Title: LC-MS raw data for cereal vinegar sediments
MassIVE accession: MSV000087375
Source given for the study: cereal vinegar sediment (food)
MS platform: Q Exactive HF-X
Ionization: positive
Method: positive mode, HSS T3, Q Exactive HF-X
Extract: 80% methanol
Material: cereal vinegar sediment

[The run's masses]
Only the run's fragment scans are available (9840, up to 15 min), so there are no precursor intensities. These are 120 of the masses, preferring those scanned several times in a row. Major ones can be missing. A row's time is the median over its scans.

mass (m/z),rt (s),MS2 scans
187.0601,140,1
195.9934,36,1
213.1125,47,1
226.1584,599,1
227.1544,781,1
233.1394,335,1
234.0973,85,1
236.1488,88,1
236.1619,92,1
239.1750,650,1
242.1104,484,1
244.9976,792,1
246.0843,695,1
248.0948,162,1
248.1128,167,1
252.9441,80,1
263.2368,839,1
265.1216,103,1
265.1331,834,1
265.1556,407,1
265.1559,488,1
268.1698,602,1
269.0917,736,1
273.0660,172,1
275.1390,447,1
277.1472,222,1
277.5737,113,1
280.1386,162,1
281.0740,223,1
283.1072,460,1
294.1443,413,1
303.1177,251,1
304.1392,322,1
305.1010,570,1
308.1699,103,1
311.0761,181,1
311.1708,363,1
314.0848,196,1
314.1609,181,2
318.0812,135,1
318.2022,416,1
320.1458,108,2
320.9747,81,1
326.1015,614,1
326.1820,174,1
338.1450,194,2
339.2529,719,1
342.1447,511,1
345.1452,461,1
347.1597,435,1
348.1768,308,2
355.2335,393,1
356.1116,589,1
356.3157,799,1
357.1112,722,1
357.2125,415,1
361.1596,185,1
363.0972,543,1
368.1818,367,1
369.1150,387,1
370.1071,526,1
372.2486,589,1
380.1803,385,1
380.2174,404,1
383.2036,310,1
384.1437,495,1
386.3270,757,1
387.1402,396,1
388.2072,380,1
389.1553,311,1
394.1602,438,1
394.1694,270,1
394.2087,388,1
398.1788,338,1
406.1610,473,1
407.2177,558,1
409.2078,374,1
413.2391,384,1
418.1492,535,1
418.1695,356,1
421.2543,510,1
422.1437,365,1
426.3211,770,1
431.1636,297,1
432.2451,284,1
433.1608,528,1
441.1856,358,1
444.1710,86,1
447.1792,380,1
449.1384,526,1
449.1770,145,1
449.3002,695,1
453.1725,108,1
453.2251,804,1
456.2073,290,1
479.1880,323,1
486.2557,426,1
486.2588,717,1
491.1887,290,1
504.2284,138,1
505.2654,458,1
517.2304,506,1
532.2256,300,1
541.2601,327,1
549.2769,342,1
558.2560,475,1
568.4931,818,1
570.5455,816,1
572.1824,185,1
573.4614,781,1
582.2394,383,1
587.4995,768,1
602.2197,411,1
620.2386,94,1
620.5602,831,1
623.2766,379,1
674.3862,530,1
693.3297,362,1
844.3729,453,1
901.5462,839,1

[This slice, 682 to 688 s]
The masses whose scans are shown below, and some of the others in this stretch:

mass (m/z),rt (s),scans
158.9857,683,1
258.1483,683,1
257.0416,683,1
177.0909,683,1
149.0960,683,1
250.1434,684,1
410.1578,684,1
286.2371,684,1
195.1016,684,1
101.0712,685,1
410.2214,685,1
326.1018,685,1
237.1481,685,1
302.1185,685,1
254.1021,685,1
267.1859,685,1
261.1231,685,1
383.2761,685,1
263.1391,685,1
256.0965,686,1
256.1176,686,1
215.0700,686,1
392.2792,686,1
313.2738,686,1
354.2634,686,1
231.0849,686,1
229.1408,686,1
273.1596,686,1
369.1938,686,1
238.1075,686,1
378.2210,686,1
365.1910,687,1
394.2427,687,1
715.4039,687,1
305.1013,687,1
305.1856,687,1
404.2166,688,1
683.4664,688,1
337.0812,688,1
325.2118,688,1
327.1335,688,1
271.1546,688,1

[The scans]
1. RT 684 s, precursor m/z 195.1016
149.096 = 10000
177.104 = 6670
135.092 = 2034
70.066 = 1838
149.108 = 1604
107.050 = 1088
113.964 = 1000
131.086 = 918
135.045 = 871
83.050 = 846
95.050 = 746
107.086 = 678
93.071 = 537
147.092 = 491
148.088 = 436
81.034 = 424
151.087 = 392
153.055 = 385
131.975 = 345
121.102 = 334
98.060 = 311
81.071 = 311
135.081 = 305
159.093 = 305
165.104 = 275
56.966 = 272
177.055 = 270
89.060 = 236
Neutral losses: CH2O2 to 149.096. Small ions: 149.108 C9H13N2+, 149.096 C10H13O+, 135.092 C8H11N2+, 131.086 C10H11+, 107.086 C8H11+, 107.050 C7H7O+, 95.050 C6H7O+, 93.071 C7H9+, 83.050 C5H7O+, 70.066 C4H8N+. Often a marker: 70.066 (proline immonium); isomers are possible. No confident formula. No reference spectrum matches.

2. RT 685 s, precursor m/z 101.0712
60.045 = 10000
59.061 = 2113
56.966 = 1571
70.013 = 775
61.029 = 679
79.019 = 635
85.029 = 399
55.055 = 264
Tentative composition C4H9N2O+.
Peaks:
60.045 = C2H6NO+ (loss of C2H3N)
59.061 = C2H7N2+ (loss of C2H2O)

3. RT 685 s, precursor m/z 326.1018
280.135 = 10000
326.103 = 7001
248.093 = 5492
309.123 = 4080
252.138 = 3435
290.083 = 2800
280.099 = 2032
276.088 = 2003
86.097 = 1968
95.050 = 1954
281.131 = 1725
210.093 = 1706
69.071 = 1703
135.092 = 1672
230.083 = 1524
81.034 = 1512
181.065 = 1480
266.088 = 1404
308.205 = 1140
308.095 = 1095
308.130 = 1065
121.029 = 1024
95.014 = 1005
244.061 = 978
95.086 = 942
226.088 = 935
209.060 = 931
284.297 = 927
Neutral losses: 2 H2O to 290.083, CH2O2 to 280.099. Small ions: 135.092 C8H11N2+, 95.086 C7H11+, 95.050 C6H7O+, 95.014 C5H3O2+, 86.097 C5H12N+, 81.034 C5H5O+, 69.071 C5H9+. Often a marker: 86.097 (leucine or isoleucine immonium); isomers are possible. No confident formula. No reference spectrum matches.

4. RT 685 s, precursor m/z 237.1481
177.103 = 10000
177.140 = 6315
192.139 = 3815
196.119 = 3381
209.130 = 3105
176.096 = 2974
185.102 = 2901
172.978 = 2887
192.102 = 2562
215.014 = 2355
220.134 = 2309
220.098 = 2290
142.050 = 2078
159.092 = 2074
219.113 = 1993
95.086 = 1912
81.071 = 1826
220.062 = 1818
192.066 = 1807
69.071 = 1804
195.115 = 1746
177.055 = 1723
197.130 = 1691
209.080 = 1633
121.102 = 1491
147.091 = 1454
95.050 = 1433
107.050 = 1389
Small ions: 121.102 C9H13+, 107.050 C7H7O+, 95.086 C7H11+, 95.050 C6H7O+, 81.071 C6H9+, 69.071 C5H9+. No confident formula. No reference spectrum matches.

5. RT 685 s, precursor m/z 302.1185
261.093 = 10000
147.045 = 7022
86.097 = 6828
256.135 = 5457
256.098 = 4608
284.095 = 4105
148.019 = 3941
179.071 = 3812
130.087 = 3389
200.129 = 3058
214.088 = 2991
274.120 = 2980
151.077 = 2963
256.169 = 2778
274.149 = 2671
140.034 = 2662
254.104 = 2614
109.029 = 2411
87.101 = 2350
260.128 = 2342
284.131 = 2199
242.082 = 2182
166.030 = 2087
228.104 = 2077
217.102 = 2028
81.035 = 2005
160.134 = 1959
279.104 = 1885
Small ions: 160.134 C8H18NO2+, 151.077 C9H11O2+, 140.034 C6H6NO3+, 130.087 C6H12NO2+, 109.029 C6H5O2+, 86.097 C5H12N+. Often a marker: 86.097 (leucine or isoleucine immonium); isomers are possible. Tentative formulas, best first: C17H17FNO3+ 0.38; C20H16NO2+ 0.15. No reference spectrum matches.

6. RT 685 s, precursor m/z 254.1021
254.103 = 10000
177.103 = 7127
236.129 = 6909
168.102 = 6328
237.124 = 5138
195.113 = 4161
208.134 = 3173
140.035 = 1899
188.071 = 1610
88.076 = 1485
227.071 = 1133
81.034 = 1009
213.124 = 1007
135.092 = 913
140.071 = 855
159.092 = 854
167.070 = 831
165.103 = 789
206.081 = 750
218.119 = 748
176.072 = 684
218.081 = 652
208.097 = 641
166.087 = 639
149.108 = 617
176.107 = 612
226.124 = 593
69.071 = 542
Tentative composition C12H16NO5+. Another ion of the same compound would help confirm this.

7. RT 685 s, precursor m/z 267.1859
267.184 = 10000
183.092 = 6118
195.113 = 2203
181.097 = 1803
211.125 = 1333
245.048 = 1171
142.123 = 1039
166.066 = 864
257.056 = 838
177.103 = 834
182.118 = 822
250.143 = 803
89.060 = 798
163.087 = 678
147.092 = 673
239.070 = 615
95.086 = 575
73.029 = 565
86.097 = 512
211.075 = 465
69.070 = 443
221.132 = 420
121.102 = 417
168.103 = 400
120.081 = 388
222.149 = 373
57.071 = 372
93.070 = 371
Neutral losses: C4H8 to 211.125. Small ions: 121.102 C9H13+, 120.081 C8H10N+, 95.086 C7H11+, 93.070 C7H9+, 89.060 C4H9O2+, 86.097 C5H12N+, 69.070 C5H9+. No confident formula. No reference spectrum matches.

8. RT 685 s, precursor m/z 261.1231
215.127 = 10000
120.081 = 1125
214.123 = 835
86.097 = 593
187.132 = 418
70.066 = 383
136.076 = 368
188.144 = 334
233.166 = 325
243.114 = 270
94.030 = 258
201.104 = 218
Tentative composition C14H17N2O3+. Some main peaks are unassigned, so the spectrum may be mixed.

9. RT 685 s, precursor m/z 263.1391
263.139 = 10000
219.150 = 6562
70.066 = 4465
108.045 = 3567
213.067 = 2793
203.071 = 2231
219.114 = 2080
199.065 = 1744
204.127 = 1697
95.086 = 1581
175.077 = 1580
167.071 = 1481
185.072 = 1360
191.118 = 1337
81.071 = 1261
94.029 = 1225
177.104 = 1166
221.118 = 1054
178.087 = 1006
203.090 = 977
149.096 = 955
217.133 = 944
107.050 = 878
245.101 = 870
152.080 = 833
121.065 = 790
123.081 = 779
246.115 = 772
Tentative composition C14H19N2O3+.
Peaks:
263.139 = C14H19N2O3+ (precursor)
221.118 = C13H17O3+ (loss of CH2N2)
219.150 = C13H19N2O+ (loss of CO2)
219.114 = C12H15N2O2+ (loss of C2H4O)
204.127 = C12H16N2O+•
203.071 = C12H11O3+ (loss of C2H8N2)
191.118 = C11H15N2O+ (loss of C3H4O2)
185.072 = C11H9N2O+
178.087 = C10H12NO2+ (loss of C4H7NO)
177.104 = C10H13N2O+ (loss of C4H6O2)
175.077 = C11H11O2+ (loss of C3H8N2O)
167.071 = C9H11O3+ (loss of C5H8N2)
123.081 = C8H11O+
121.065 = C8H9O+
108.045 = C6H6NO+
107.050 = C7H7O+
95.086 = C7H11+
94.029 = C5H4NO+
81.071 = C6H9+
70.066 = C4H8N+

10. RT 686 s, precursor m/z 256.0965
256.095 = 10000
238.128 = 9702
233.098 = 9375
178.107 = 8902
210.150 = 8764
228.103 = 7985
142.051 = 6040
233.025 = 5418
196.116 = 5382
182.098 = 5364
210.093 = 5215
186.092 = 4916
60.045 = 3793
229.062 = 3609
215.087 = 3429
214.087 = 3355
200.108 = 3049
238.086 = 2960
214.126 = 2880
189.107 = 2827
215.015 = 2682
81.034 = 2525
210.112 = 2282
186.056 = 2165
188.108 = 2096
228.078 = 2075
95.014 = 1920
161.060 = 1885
Tentative composition C15H14NO3+.

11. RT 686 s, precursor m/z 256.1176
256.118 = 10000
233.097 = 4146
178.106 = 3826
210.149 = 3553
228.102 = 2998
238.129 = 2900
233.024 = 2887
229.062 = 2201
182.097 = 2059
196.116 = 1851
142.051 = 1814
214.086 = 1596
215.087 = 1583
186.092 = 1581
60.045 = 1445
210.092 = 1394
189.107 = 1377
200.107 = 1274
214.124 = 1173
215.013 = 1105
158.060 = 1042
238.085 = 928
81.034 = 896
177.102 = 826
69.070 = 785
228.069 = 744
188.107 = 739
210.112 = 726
Tentative composition C12H18NO5+. Another ion of the same compound would help confirm this.

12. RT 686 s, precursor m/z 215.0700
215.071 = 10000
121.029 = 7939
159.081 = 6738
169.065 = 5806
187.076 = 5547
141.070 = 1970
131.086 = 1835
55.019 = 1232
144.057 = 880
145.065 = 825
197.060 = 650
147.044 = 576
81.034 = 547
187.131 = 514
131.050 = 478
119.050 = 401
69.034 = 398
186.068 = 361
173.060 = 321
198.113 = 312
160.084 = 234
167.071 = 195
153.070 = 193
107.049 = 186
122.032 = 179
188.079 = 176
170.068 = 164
Likely formula C13H10O3 ([M+H]+, ion C13H11O3+).
Peaks:
215.071 = C13H11O3+ (precursor)
197.060 = C13H9O2+ (loss of H2O)
187.076 = C12H11O2+ (loss of CO)
173.060 = C11H9O2+ (loss of C2H2O)
169.065 = C12H9O+ (loss of CH2O2)
159.081 = C11H11O+ (loss of C2O2)
147.044 = C9H7O2+ (loss of C4H4O)
145.065 = C10H9O+ (loss of C3H2O2)
144.057 = C10H8O+•
141.070 = C11H9+ (loss of C2H2O3)
131.086 = C10H11+ (loss of C3O3)
131.050 = C9H7O+ (loss of C4H4O2)
121.029 = C7H5O2+ (loss of C6H6O)
119.050 = C8H7O+ (loss of C5H4O2)
81.034 = C5H5O+
69.034 = C4H5O+
55.019 = C3H3O+

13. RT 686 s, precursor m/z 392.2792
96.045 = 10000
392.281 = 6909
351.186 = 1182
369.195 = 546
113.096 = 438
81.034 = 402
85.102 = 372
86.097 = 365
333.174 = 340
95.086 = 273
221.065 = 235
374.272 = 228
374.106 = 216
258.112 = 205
Formula C23H37NO4 ([M+H]+), rings plus double bonds: 6. No structure assigned.
Peaks:
392.281 = C23H38NO4+ (precursor)
113.096 = C7H13O+
96.045 = C5H6NO+
81.034 = C5H5O+

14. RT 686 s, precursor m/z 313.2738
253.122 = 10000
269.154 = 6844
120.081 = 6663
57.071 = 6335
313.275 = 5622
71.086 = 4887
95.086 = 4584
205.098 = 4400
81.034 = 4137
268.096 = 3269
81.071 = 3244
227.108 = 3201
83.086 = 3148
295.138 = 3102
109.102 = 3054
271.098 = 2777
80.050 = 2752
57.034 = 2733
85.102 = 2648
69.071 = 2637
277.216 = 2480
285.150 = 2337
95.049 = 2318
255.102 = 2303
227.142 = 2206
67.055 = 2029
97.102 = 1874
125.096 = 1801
Small ions: 109.102 C8H13+, 97.102 C7H13+, 95.086 C7H11+, 95.049 C6H7O+, 85.102 C6H13+, 83.086 C6H11+, 81.071 C6H9+, 81.034 C5H5O+, 80.050 C5H6N+, 71.086 C5H11+, 69.071 C5H9+, 67.055 C5H7+. No confident formula. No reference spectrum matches.

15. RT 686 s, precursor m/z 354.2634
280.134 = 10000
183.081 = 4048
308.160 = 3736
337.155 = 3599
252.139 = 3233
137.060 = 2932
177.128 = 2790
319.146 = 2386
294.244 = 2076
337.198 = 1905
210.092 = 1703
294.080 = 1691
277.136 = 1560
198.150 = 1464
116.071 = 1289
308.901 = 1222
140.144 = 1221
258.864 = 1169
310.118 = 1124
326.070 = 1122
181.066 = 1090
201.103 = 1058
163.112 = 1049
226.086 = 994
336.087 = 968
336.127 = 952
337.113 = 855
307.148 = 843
Neutral losses: C2H4O2 to 294.244. Small ions: 140.144 C9H18N+, 116.071 C5H10NO2+. No confident formula. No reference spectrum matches.

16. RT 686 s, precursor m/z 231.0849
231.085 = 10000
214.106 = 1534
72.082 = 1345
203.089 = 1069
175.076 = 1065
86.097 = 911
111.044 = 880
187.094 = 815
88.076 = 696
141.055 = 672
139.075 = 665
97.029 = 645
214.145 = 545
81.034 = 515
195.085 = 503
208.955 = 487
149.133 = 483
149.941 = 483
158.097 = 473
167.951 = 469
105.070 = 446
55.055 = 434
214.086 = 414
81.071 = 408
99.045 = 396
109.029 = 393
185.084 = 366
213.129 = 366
Small ions: 111.044 C6H7O2+, 109.029 C6H5O2+, 105.070 C8H9+, 99.045 C5H7O2+, 97.029 C5H5O2+, 88.076 C4H10NO+, 81.071 C6H9+, 81.034 C5H5O+, 72.082 C4H10N+, 55.055 C4H7+. No confident formula. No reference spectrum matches.

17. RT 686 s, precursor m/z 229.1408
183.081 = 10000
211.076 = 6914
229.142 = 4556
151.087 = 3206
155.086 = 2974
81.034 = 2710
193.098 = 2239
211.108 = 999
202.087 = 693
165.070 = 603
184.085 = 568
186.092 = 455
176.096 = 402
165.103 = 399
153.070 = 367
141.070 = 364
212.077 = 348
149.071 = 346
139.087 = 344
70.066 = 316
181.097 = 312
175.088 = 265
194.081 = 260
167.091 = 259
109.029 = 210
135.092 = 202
No confident formula. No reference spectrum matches.

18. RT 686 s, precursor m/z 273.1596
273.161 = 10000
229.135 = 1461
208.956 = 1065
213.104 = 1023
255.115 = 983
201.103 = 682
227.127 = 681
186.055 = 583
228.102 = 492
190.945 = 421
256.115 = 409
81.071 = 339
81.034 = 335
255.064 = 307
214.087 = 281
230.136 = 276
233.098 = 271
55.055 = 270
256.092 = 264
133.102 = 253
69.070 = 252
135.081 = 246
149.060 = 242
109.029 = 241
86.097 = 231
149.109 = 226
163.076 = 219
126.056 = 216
Tentative composition C16H21N2O2+.
Peaks:
273.161 = C16H21N2O2+ (precursor)
229.135 = C14H17N2O+ (loss of C2H4O)
228.102 = C14H14NO2+ (loss of C2H7N)
214.087 = C13H12NO2+ (loss of C3H9N)
201.103 = C12H13N2O+ (loss of C4H8O)
186.055 = C11H8NO2+ (loss of C5H13N)
163.076 = C10H11O2+
149.109 = C9H13N2+
149.060 = C9H9O2+
135.081 = C9H11O+
133.102 = C10H13+
126.056 = C6H8NO2+
109.029 = C6H5O2+
86.097 = C5H12N+
81.071 = C6H9+
81.034 = C5H5O+
69.070 = C5H9+
55.055 = C4H7+

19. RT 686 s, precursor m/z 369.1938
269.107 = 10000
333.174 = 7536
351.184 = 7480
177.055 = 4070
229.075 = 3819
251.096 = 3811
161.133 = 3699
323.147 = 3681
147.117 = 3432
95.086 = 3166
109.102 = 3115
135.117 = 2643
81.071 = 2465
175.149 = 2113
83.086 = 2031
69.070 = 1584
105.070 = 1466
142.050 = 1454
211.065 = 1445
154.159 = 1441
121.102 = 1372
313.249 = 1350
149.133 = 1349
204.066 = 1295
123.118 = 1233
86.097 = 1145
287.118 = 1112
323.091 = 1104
Neutral losses: 2 H2O to 333.174. Small ions: 161.133 C12H17+, 154.159 C10H20N+, 149.133 C11H17+, 135.117 C10H15+, 123.118 C9H15+, 121.102 C9H13+, 109.102 C8H13+, 105.070 C8H9+, 95.086 C7H11+, 86.097 C5H12N+, 83.086 C6H11+, 81.071 C6H9+, 69.070 C5H9+. No confident formula. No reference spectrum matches.

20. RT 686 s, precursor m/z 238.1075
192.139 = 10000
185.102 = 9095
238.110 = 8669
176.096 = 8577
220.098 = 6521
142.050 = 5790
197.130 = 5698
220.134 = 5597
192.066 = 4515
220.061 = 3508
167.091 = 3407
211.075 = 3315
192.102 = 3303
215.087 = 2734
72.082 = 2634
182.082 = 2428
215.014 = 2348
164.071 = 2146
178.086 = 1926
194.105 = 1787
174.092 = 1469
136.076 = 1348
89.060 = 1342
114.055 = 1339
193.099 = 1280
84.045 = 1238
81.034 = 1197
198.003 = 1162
Tentative composition C12H16NO4+.

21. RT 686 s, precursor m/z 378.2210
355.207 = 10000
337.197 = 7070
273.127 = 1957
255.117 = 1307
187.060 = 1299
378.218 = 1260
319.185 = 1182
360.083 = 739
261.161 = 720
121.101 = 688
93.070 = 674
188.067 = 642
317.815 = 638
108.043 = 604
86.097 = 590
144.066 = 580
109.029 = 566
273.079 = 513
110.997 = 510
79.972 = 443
Small ions: 144.066 C6H10NO3+, 109.029 C6H5O2+, 93.070 C7H9+, 86.097 C5H12N+. No confident formula. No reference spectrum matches.

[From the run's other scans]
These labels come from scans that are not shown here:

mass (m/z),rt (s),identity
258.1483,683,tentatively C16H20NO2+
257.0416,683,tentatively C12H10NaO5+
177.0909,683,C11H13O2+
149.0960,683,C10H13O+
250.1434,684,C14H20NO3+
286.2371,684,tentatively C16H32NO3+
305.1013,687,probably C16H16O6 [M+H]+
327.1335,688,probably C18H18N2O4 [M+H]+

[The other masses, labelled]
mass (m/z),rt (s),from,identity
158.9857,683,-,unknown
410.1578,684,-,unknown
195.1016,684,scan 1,unknown
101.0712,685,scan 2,tentatively C4H9N2O+
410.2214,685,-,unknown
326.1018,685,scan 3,unknown
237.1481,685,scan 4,unknown
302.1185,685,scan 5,unknown
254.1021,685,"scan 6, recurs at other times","tentatively C12H16NO5+ (perhaps background, or a peak's tail)"
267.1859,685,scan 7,unknown
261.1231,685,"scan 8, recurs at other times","tentatively C14H17N2O3+ (the spectrum may be mixed) (perhaps background, or a peak's tail)"
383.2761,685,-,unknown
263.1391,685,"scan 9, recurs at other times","tentatively C14H19N2O3+ (perhaps background, or a peak's tail)"
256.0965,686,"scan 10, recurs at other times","tentatively C15H14NO3+ (perhaps background, or a peak's tail)"
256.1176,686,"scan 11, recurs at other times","tentatively C12H18NO5+ (perhaps background, or a peak's tail)"
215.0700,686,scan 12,probably C13H10O3 [M+H]+
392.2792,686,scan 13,probably C23H37NO4 [M+H]+
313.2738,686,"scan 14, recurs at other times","unknown (perhaps background, or a peak's tail)"
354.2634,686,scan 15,unknown
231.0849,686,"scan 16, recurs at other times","unknown (perhaps background, or a peak's tail)"
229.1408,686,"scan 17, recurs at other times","unknown (perhaps background, or a peak's tail)"
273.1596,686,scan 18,tentatively C16H21N2O2+
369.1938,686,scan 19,unknown
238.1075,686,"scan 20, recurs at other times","tentatively C12H16NO4+ (perhaps background, or a peak's tail)"
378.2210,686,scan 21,unknown
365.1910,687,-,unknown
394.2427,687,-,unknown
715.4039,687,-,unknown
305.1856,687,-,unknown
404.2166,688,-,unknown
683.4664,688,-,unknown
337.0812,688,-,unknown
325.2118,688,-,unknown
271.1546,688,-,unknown